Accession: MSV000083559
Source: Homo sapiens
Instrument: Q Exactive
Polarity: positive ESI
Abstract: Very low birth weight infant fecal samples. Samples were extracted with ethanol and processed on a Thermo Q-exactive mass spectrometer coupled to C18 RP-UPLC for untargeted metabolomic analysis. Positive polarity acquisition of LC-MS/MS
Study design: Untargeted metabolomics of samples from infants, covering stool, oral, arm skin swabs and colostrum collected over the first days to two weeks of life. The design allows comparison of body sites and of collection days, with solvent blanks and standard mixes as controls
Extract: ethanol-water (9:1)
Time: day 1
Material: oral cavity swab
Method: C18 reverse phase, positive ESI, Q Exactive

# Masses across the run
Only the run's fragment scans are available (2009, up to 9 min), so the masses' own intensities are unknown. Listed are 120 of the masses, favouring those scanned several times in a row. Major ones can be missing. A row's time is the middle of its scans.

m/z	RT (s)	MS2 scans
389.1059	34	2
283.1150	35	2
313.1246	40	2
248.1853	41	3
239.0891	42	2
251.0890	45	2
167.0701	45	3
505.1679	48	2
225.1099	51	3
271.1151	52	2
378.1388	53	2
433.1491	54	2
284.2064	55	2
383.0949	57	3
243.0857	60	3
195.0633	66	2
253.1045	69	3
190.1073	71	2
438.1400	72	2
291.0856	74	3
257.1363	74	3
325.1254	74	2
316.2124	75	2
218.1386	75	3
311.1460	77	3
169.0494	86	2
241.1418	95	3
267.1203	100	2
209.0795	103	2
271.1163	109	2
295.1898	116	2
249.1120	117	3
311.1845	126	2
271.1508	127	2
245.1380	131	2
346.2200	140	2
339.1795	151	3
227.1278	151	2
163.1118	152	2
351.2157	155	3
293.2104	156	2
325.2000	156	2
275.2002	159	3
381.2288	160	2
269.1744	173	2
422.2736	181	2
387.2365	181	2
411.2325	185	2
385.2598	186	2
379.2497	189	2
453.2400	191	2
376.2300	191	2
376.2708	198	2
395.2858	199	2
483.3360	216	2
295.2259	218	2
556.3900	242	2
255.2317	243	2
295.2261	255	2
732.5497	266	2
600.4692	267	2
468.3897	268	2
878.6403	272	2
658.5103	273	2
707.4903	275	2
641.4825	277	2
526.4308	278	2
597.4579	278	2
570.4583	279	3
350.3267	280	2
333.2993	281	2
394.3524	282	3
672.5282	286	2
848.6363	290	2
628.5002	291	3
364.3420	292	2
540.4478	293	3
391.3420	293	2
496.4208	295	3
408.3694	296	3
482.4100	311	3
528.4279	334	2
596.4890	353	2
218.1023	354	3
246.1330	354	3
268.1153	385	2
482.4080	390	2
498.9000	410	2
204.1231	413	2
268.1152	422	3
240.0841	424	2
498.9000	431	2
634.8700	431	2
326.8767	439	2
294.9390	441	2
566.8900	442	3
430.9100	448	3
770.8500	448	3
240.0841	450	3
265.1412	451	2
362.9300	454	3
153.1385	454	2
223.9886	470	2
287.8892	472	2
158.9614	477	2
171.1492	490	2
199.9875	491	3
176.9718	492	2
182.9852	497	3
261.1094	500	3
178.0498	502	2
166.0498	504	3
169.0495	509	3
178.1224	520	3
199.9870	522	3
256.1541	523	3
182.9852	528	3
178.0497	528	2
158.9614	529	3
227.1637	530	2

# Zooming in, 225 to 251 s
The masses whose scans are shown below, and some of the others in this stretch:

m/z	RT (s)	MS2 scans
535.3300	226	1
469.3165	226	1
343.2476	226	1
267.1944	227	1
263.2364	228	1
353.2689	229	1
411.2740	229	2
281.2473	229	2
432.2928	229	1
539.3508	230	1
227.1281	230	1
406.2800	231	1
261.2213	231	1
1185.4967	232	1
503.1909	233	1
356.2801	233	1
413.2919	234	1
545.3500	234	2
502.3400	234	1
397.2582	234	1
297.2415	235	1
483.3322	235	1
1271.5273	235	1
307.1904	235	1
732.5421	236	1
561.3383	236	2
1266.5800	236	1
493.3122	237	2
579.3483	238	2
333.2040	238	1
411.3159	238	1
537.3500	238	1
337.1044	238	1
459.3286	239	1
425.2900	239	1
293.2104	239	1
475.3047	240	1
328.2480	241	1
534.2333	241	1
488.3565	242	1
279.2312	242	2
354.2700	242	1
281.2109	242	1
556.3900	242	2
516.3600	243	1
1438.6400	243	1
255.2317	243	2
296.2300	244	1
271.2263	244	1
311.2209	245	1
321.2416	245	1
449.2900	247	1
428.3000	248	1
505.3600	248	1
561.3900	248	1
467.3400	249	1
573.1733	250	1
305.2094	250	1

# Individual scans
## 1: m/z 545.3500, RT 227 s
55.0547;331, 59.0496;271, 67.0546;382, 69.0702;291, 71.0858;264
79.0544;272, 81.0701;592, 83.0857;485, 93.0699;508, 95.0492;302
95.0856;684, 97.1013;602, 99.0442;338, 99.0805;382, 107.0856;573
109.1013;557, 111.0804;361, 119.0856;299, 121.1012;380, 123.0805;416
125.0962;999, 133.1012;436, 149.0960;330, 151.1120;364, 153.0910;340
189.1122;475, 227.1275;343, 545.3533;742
Ion formula probably C28H50NO9+. The selected precursor is its M+1 isotope peak.

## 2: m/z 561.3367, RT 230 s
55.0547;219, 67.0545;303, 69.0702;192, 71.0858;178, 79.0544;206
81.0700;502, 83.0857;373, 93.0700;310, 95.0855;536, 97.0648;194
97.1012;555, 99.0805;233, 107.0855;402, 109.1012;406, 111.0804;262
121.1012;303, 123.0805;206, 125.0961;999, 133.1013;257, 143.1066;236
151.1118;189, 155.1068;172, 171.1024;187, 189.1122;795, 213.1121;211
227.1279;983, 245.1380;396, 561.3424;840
Ion formula probably C30H50NaO8+. Another ion of the same compound would help confirm this.
Assigned peaks: 55.0547 C4H7+ | 67.0545 C5H7+ | 69.0702 C5H9+ | 71.0858 C5H11+ | 79.0544 C6H7+ | 81.0700 C6H9+ | 83.0857 C6H11+ | 93.0700 C7H9+ | 95.0855 C7H11+ | 97.0648 C6H9O+ | 97.1012 C7H13+ | 99.0805 C6H11O+ | 107.0855 C8H11+ | 109.1012 C8H13+ | 111.0804 C7H11O+ | 143.1066 C8H15O2+ | 151.1118 C10H15O+ | 155.1068 C9H15O2+ | 171.1024 C9H15O3+ | 189.1122 C9H17O4+ | 213.1121 C11H17O4+ | 227.1279 C12H19O4+ | 245.1380 C12H21O5+ | 561.3424 C30H50NaO8+ (precursor)

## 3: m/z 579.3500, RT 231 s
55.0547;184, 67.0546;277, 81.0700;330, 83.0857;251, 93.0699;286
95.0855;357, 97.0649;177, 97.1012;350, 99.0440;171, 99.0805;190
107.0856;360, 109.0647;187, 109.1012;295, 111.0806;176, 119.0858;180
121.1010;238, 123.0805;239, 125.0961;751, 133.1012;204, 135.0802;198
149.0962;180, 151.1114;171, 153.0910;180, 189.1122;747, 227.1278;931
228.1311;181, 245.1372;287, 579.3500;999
Low-mass fragments fit 119.0858 C9H11+, 109.1012 C8H13+, 107.0856 C8H11+, 97.1012 C7H13+, 95.0855 C7H11+, 93.0699 C7H9+, 83.0857 C6H11+, 81.0700 C6H9+, 67.0546 C5H7+, 55.0547 C4H7+. Formula candidates: C32H51O9+ 0.16.

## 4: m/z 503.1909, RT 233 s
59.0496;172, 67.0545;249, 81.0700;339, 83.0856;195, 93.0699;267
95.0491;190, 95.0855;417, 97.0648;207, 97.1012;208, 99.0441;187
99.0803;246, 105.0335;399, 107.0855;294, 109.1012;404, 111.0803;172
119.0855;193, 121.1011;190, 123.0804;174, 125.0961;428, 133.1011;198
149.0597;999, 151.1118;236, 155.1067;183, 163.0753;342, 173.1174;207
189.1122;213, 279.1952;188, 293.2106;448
Ion C26H31O10+, likely [M+H]+ of C26H30O10; structure open. This scan alone may not settle the call.
Assigned peaks: 59.0496 C3H7O+ | 67.0545 C5H7+ | 81.0700 C6H9+ | 83.0856 C6H11+ | 93.0699 C7H9+ | 95.0491 C6H7O+ | 95.0855 C7H11+ | 97.0648 C6H9O+ | 97.1012 C7H13+ | 99.0441 C5H7O2+ | 99.0803 C6H11O+ | 105.0335 C7H5O+ | 107.0855 C8H11+ | 109.1012 C8H13+ | 111.0803 C7H11O+ | 119.0855 C9H11+ | 149.0597 C9H9O2+ | 151.1118 C10H15O+ | 155.1067 C9H15O2+ | 163.0753 C10H11O2+ | 173.1174 C9H17O3+ | 189.1122 C9H17O4+
Ranked candidates for C26H30O10 [M+H]+: O=C(CCC(=O)OCCOCCOC(=O)c1ccccc1)OCCOCCOC(=O)c1ccccc1 (in silico): 0.12 | other: 0.88

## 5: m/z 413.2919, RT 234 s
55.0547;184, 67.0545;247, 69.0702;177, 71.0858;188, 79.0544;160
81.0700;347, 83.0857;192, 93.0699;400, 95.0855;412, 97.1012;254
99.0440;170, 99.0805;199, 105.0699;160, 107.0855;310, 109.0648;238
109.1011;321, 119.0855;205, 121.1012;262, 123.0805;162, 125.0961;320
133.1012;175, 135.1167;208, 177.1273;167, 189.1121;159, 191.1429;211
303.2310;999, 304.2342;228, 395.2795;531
Ion C23H41O6+, likely [M+H]+ of C23H40O6; structure open.
Assigned peaks: 55.0547 C4H7+ | 67.0545 C5H7+ | 69.0702 C5H9+ | 71.0858 C5H11+ | 79.0544 C6H7+ | 81.0700 C6H9+ | 83.0857 C6H11+ | 93.0699 C7H9+ | 95.0855 C7H11+ | 97.1012 C7H13+ | 99.0440 C5H7O2+ | 99.0805 C6H11O+ | 105.0699 C8H9+ | 107.0855 C8H11+ | 109.0648 C7H9O+ | 109.1011 C8H13+ | 119.0855 C9H11+ | 135.1167 C10H15+ | 177.1273 C12H17O+ | 189.1121 C9H17O4+ | 191.1429 C13H19O+ | 303.2310 C20H31O2+ | 395.2795 C23H39O5+ loss of H2O

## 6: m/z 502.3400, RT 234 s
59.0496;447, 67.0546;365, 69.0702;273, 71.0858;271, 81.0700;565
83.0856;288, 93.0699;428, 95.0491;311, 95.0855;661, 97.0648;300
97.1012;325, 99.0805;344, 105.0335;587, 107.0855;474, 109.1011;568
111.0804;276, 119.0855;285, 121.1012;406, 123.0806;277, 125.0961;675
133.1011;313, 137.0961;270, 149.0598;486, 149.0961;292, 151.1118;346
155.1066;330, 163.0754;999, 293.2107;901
Low-mass fragments fit 119.0855 C9H11+, 109.1011 C8H13+, 107.0855 C8H11+, 97.1012 C7H13+, 95.0855 C7H11+, 93.0699 C7H9+, 83.0856 C6H11+, 81.0700 C6H9+, 71.0858 C5H11+, 69.0702 C5H9+, 67.0546 C5H7+, 59.0496 C3H7O+. Formula candidates: C26H48NO8+ 0.11.

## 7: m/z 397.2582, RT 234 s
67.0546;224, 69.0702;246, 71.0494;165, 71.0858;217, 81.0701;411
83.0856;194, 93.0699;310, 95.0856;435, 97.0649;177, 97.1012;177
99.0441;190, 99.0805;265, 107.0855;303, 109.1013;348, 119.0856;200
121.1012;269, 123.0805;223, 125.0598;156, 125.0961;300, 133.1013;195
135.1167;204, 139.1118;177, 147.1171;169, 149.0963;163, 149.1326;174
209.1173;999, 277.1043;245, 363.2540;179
Ion C22H37O6+, likely [M+H]+ of C22H36O6; structure open.
Assigned peaks: 67.0546 C5H7+ | 69.0702 C5H9+ | 71.0494 C4H7O+ | 71.0858 C5H11+ | 81.0701 C6H9+ | 83.0856 C6H11+ | 93.0699 C7H9+ | 95.0856 C7H11+ | 97.0649 C6H9O+ | 97.1012 C7H13+ | 99.0441 C5H7O2+ | 99.0805 C6H11O+ | 107.0855 C8H11+ | 109.1013 C8H13+ | 119.0856 C9H11+ | 125.0598 C7H9O2+ | 135.1167 C10H15+ | 139.1118 C9H15O+ | 147.1171 C11H15+ | 149.0963 C10H13O+ | 149.1326 C11H17+ | 209.1173 C12H17O3+

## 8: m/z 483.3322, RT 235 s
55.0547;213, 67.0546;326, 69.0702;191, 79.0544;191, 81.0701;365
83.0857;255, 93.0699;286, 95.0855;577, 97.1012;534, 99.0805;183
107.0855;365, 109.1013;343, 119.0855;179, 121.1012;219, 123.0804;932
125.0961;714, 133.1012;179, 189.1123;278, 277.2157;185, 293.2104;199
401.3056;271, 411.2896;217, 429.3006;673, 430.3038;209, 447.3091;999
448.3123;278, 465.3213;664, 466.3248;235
Ion formula C27H47O7+; adduct and structure open. This scan alone may not settle the call.
Assigned peaks: 55.0547 C4H7+ | 67.0546 C5H7+ | 69.0702 C5H9+ | 79.0544 C6H7+ | 81.0701 C6H9+ | 83.0857 C6H11+ | 93.0699 C7H9+ | 95.0855 C7H11+ | 97.1012 C7H13+ | 99.0805 C6H11O+ | 107.0855 C8H11+ | 109.1013 C8H13+ | 119.0855 C9H11+ | 189.1123 C9H17O4+ | 277.2157 C18H29O2+ | 293.2104 C18H29O3+ | 401.3056 C26H41O3+ | 411.2896 C27H39O3+ | 429.3006 C27H41O4+ loss of 3 H2O | 447.3091 C27H43O5+ loss of 2 H2O | 465.3213 C27H45O6+ loss of H2O

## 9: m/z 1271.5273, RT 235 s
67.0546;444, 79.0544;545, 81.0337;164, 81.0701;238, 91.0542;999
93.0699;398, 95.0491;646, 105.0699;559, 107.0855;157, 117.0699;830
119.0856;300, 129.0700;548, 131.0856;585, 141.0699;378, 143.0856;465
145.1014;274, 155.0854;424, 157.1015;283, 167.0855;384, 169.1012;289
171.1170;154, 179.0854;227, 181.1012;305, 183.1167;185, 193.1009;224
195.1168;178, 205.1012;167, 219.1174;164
Low-mass fragments fit 171.1170 C13H15+, 169.1012 C13H13+, 157.1015 C12H13+, 155.0854 C12H11+, 145.1014 C11H13+, 143.0856 C11H11+, 141.0699 C11H9+, 131.0856 C10H11+, 129.0700 C10H9+, 119.0856 C9H11+, 117.0699 C9H9+, 107.0855 C8H11+, 105.0699 C8H9+, 93.0699 C7H9+, 91.0542 C7H7+, 81.0701 C6H9+, 79.0544 C6H7+, 67.0546 C5H7+. Possible markers: 91.0542 (benzyl or tropylium).

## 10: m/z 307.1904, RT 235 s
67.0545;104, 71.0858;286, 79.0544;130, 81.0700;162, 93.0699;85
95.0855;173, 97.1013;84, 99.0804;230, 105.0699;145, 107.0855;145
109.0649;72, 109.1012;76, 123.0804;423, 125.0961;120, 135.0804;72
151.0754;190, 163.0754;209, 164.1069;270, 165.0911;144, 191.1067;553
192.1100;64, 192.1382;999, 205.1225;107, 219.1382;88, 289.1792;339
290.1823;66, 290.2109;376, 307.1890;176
Ion formula C18H27O4+; adduct and structure open. This scan alone may not settle the call.
Assigned peaks: 67.0545 C5H7+ | 71.0858 C5H11+ | 79.0544 C6H7+ | 81.0700 C6H9+ | 93.0699 C7H9+ | 95.0855 C7H11+ | 97.1013 C7H13+ | 99.0804 C6H11O+ | 105.0699 C8H9+ | 107.0855 C8H11+ | 109.0649 C7H9O+ | 109.1012 C8H13+ | 151.0754 C9H11O2+ | 163.0754 C10H11O2+ | 165.0911 C10H13O2+ | 191.1067 C12H15O2+ | 205.1225 C13H17O2+ | 219.1382 C14H19O2+ loss of C4H8O2 | 289.1792 C18H25O3+ loss of H2O | 307.1890 C18H27O4+ (precursor)

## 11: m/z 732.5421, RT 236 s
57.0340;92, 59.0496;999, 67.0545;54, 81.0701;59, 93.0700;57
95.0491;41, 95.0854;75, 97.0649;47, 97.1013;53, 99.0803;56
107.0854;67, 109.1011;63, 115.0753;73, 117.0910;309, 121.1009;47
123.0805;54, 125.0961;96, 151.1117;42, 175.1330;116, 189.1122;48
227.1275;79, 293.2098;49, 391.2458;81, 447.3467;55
[M+NH4]+ of C36H74O13; a weak lead is PPG (12), CC(O)COC(C)COC(C)COC(C)COC(C)COC(C)COC(C)COC(C)COC(C)COC(C)COC(C)COC(C)CO or something close to it.
Assigned peaks: 57.0340 C3H5O+ | 59.0496 C3H7O+ | 67.0545 C5H7+ | 81.0701 C6H9+ | 93.0700 C7H9+ | 95.0491 C6H7O+ | 95.0854 C7H11+ | 97.0649 C6H9O+ | 97.1013 C7H13+ | 99.0803 C6H11O+ | 107.0854 C8H11+ | 109.1011 C8H13+ | 115.0753 C6H11O2+ | 117.0910 C6H13O2+ | 151.1117 C10H15O+ | 175.1330 C9H19O3+ | 189.1122 C9H17O4+ | 227.1275 C12H19O4+ | 293.2098 C18H29O3+ | 391.2458 C23H35O5+
Ranked candidates for C36H74O13 [M+NH4]+: PPG (12), CC(O)COC(C)COC(C)COC(C)COC(C)COC(C)COC(C)COC(C)COC(C)COC(C)COC(C)COC(C)CO: 0.41 | other: 0.59

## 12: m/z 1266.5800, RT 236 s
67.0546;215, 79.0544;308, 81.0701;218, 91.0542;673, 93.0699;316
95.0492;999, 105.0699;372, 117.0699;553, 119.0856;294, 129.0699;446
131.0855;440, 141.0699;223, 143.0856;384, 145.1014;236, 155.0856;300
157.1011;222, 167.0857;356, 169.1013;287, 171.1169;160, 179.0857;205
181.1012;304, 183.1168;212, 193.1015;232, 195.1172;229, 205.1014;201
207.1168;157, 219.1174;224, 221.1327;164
Low-mass fragments fit 171.1169 C13H15+, 169.1013 C13H13+, 157.1011 C12H13+, 155.0856 C12H11+, 145.1014 C11H13+, 143.0856 C11H11+, 141.0699 C11H9+, 131.0855 C10H11+, 129.0699 C10H9+, 119.0856 C9H11+, 117.0699 C9H9+, 105.0699 C8H9+, 93.0699 C7H9+, 91.0542 C7H7+, 81.0701 C6H9+, 79.0544 C6H7+, 67.0546 C5H7+. Possible markers: 91.0542 (benzyl or tropylium).

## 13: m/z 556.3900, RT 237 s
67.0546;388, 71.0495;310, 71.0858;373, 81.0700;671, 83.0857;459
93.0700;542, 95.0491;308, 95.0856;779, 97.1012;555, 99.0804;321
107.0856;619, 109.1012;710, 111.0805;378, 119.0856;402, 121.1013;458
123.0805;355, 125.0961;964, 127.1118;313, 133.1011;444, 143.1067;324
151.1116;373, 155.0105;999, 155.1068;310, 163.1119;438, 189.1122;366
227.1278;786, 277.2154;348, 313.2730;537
Low-mass fragments fit 119.0856 C9H11+, 109.1012 C8H13+, 107.0856 C8H11+, 97.1012 C7H13+, 95.0856 C7H11+, 93.0700 C7H9+, 83.0857 C6H11+, 81.0700 C6H9+, 71.0858 C5H11+, 71.0495 C4H7O+, 67.0546 C5H7+.

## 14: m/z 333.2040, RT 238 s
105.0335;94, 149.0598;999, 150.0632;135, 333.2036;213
Ion C18H30NaO4+, likely [M+Na]+ of C18H30O4; structure open. Another ion of the same compound would help confirm this.
Assigned peaks: 105.0335 C7H5O+ | 149.0598 C9H9O2+ | 333.2036 C18H30NaO4+ (precursor)

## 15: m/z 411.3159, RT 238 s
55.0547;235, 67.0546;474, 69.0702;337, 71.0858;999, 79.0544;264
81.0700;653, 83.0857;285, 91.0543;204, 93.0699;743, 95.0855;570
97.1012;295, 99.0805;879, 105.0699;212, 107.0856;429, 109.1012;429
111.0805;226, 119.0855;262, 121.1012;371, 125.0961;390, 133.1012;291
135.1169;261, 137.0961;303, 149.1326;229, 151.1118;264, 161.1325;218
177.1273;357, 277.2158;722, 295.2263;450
Low-mass fragments fit 161.1325 C12H17+, 149.1326 C11H17+, 135.1169 C10H15+, 119.0855 C9H11+, 109.1012 C8H13+, 107.0856 C8H11+, 105.0699 C8H9+, 97.1012 C7H13+, 95.0855 C7H11+, 93.0699 C7H9+, 91.0543 C7H7+, 83.0857 C6H11+, 81.0700 C6H9+, 79.0544 C6H7+, 71.0858 C5H11+, 69.0702 C5H9+, 67.0546 C5H7+, 55.0547 C4H7+. Possible markers: 91.0543 (benzyl or tropylium).

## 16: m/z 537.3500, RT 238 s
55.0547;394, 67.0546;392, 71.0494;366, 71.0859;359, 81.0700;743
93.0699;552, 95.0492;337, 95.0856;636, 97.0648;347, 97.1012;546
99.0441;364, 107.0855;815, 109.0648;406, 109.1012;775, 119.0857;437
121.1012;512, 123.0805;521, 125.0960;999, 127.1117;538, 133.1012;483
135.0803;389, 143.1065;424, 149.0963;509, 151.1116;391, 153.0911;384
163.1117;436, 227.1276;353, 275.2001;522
Ion formula probably C29H49N2O7+. Another ion of the same compound would help confirm this.
Assigned peaks: 55.0547 C4H7+ | 67.0546 C5H7+ | 71.0494 C4H7O+ | 71.0859 C5H11+ | 81.0700 C6H9+ | 93.0699 C7H9+ | 95.0492 C6H7O+ | 95.0856 C7H11+ | 97.0648 C6H9O+ | 97.1012 C7H13+ | 99.0441 C5H7O2+ | 107.0855 C8H11+ | 109.0648 C7H9O+ | 109.1012 C8H13+ | 119.0857 C9H11+ | 127.1117 C8H15O+ | 143.1065 C8H15O2+ | 149.0963 C10H13O+ | 151.1116 C10H15O+ | 153.0911 C9H13O2+ | 163.1117 C11H15O+ | 227.1276 C12H19O4+ | 275.2001 C18H27O2+

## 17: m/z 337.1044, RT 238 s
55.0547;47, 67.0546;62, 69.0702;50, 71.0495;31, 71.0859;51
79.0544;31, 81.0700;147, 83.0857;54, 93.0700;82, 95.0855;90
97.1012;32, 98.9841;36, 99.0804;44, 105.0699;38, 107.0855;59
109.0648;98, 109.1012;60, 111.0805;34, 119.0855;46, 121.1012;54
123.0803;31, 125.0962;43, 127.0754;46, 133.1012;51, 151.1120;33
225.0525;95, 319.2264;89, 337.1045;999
Ion C18H18NaO5+, likely [M+Na]+ of C18H18O5; structure open. This scan alone may not settle the call.
Assigned peaks: 55.0547 C4H7+ | 67.0546 C5H7+ | 69.0702 C5H9+ | 71.0495 C4H7O+ | 71.0859 C5H11+ | 79.0544 C6H7+ | 81.0700 C6H9+ | 83.0857 C6H11+ | 93.0700 C7H9+ | 95.0855 C7H11+ | 97.1012 C7H13+ | 99.0804 C6H11O+ | 105.0699 C8H9+ | 107.0855 C8H11+ | 109.0648 C7H9O+ | 109.1012 C8H13+ | 111.0805 C7H11O+ | 119.0855 C9H11+ | 127.0754 C7H11O2+ | 151.1120 C10H15O+ | 225.0525 C12H10NaO3+ | 337.1045 C18H18NaO5+ (precursor)

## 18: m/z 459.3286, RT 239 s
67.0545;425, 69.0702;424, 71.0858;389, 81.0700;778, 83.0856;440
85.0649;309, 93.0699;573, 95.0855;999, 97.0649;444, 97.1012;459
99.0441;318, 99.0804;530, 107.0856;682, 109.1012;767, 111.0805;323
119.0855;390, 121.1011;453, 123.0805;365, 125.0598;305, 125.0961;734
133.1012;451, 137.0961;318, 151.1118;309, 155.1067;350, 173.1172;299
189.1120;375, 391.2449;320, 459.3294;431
Low-mass fragments fit 119.0855 C9H11+, 109.1012 C8H13+, 107.0856 C8H11+, 97.1012 C7H13+, 95.0855 C7H11+, 93.0699 C7H9+, 83.0856 C6H11+, 81.0700 C6H9+, 71.0858 C5H11+, 69.0702 C5H9+, 67.0545 C5H7+. Formula candidates: C25H47O7+ 0.23.

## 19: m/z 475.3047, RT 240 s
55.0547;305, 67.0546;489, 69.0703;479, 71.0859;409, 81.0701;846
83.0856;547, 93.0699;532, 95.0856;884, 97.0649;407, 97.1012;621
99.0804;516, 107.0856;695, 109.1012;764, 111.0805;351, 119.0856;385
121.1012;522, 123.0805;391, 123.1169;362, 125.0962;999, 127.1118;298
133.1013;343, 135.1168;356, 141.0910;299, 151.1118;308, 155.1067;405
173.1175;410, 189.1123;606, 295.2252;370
Formula candidates: C28H43O6+ 0.61. If C28H43O6+: fragment formulas: 295.2252 C18H31O3+, 189.1123 C9H17O4+, 173.1175 C9H17O3+, 155.1067 C9H15O2+, 151.1118 C10H15O+, 141.0910 C8H13O2+, 135.1168 C10H15+, 127.1118 C8H15O+, 123.1169 C9H15+, 119.0856 C9H11+, 111.0805 C7H11O+, 109.1012 C8H13+, 107.0856 C8H11+, 99.0804 C6H11O+, 97.1012 C7H13+, 97.0649 C6H9O+, 95.0856 C7H11+, 93.0699 C7H9+, 83.0856 C6H11+, 81.0701 C6H9+, 71.0859 C5H11+, 69.0703 C5H9+, 67.0546 C5H7+, 55.0547 C4H7+.

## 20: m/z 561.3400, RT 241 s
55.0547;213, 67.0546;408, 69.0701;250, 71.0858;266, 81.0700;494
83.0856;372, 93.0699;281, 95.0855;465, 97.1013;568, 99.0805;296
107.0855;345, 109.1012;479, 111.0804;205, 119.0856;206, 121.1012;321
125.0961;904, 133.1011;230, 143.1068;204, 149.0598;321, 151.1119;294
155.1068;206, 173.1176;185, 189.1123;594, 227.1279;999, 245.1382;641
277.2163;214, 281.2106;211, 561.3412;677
Ion C30H50NaO8+, likely [M+Na]+ of C30H50O8; structure open. This scan alone may not settle the call.
Assigned peaks: 55.0547 C4H7+ | 67.0546 C5H7+ | 69.0701 C5H9+ | 71.0858 C5H11+ | 81.0700 C6H9+ | 83.0856 C6H11+ | 93.0699 C7H9+ | 95.0855 C7H11+ | 97.1013 C7H13+ | 99.0805 C6H11O+ | 107.0855 C8H11+ | 109.1012 C8H13+ | 111.0804 C7H11O+ | 119.0856 C9H11+ | 143.1068 C8H15O2+ | 149.0598 C9H9O2+ | 151.1119 C10H15O+ | 155.1068 C9H15O2+ | 173.1176 C9H17O3+ | 189.1123 C9H17O4+ | 227.1279 C12H19O4+ | 245.1382 C12H21O5+ | 277.2163 C18H29O2+ | 561.3412 C30H50NaO8+ (precursor)

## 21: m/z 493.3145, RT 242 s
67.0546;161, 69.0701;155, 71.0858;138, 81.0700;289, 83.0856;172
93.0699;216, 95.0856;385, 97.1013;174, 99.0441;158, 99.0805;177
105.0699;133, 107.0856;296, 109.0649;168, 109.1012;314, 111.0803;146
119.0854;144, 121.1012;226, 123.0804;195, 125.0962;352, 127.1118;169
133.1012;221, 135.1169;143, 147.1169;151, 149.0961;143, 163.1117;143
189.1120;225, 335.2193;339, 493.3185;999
Ion formula probably C28H45O7+. Another ion of the same compound would help confirm this.
Assigned peaks: 67.0546 C5H7+ | 69.0701 C5H9+ | 71.0858 C5H11+ | 81.0700 C6H9+ | 83.0856 C6H11+ | 93.0699 C7H9+ | 95.0856 C7H11+ | 97.1013 C7H13+ | 99.0441 C5H7O2+ | 99.0805 C6H11O+ | 105.0699 C8H9+ | 107.0856 C8H11+ | 109.0649 C7H9O+ | 109.1012 C8H13+ | 111.0803 C7H11O+ | 119.0854 C9H11+ | 127.1118 C8H15O+ | 135.1169 C10H15+ | 147.1169 C11H15+ | 149.0961 C10H13O+ | 163.1117 C11H15O+ | 189.1120 C9H17O4+ | 493.3185 C28H45O7+ (precursor)

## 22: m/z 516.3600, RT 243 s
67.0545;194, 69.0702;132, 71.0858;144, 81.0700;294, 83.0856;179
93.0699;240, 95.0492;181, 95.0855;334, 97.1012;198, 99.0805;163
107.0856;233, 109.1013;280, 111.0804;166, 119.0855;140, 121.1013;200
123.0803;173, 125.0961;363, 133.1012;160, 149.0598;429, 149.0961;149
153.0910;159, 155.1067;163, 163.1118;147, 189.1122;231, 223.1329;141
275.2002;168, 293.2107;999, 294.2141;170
Low-mass fragments fit 119.0855 C9H11+, 109.1013 C8H13+, 107.0856 C8H11+, 97.1012 C7H13+, 95.0855 C7H11+, 93.0699 C7H9+, 83.0856 C6H11+, 81.0700 C6H9+, 71.0858 C5H11+, 69.0702 C5H9+, 67.0545 C5H7+.

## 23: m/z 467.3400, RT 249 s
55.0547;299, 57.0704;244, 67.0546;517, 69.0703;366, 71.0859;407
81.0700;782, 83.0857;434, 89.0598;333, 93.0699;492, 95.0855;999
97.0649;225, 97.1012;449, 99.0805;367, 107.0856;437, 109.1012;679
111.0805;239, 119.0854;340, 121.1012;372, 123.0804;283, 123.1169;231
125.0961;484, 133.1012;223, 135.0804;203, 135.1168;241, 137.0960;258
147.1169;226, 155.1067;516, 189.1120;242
Low-mass fragments fit 147.1169 C11H15+, 135.1168 C10H15+, 123.1169 C9H15+, 119.0854 C9H11+, 109.1012 C8H13+, 107.0856 C8H11+, 97.1012 C7H13+, 95.0855 C7H11+, 93.0699 C7H9+, 89.0598 C4H9O2+, 83.0857 C6H11+, 81.0700 C6H9+, 71.0859 C5H11+, 69.0703 C5H9+, 67.0546 C5H7+, 57.0704 C4H9+, 55.0547 C4H7+. Possible markers: 89.0598 (polyethylene glycol unit).

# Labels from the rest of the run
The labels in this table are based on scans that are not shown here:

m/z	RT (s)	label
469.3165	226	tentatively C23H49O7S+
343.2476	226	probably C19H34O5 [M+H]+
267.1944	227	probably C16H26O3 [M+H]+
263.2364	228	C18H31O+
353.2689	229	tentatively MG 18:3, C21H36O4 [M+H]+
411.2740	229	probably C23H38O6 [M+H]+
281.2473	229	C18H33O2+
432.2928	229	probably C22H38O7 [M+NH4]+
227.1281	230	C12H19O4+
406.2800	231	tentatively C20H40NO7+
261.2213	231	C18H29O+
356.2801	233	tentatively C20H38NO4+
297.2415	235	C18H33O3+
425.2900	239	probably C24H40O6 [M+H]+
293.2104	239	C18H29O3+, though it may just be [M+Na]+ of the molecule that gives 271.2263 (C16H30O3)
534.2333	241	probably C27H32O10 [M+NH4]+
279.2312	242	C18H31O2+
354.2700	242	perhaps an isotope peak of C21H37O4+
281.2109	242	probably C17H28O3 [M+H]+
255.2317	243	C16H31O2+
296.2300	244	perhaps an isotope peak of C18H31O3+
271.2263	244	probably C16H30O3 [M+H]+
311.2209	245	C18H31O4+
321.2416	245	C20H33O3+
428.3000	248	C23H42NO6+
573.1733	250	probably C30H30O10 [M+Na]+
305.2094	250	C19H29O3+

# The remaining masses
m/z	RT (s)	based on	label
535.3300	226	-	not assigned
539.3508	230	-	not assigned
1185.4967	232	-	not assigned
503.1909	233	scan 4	probably C26H30O10 [M+H]+
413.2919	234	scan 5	probably C23H40O6 [M+H]+
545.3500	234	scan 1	perhaps an isotope peak of C28H50NO9+
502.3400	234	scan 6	not assigned
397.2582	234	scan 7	probably C22H36O6 [M+H]+
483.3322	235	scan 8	probably C27H47O7+
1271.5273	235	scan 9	not assigned
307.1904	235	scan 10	probably C18H27O4+
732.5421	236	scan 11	tentatively PPG (12) or an isomer, C36H74O13 [M+NH4]+, usually a lab contaminant
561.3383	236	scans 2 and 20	probably C30H50O8 [M+Na]+
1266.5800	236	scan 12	not assigned
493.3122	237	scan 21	tentatively C28H45O7+
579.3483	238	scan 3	not assigned
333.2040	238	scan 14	probably C18H30O4 [M+Na]+
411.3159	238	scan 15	not assigned
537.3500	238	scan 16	tentatively C29H49N2O7+
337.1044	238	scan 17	probably C18H18O5 [M+Na]+
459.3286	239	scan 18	not assigned
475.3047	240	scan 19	not assigned
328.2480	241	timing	probably [M+NH4]+ of the molecule that gives 333.2040 (C18H30O4)
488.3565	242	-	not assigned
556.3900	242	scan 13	not assigned
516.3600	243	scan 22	not assigned
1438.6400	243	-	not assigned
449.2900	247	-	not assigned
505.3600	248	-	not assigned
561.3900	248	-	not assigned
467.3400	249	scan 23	not assigned

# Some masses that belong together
- At 238 s, 2 masses probably come from one molecule, C18H30O4: 333.2040 [M+Na]+ and 328.2480 [M+NH4]+.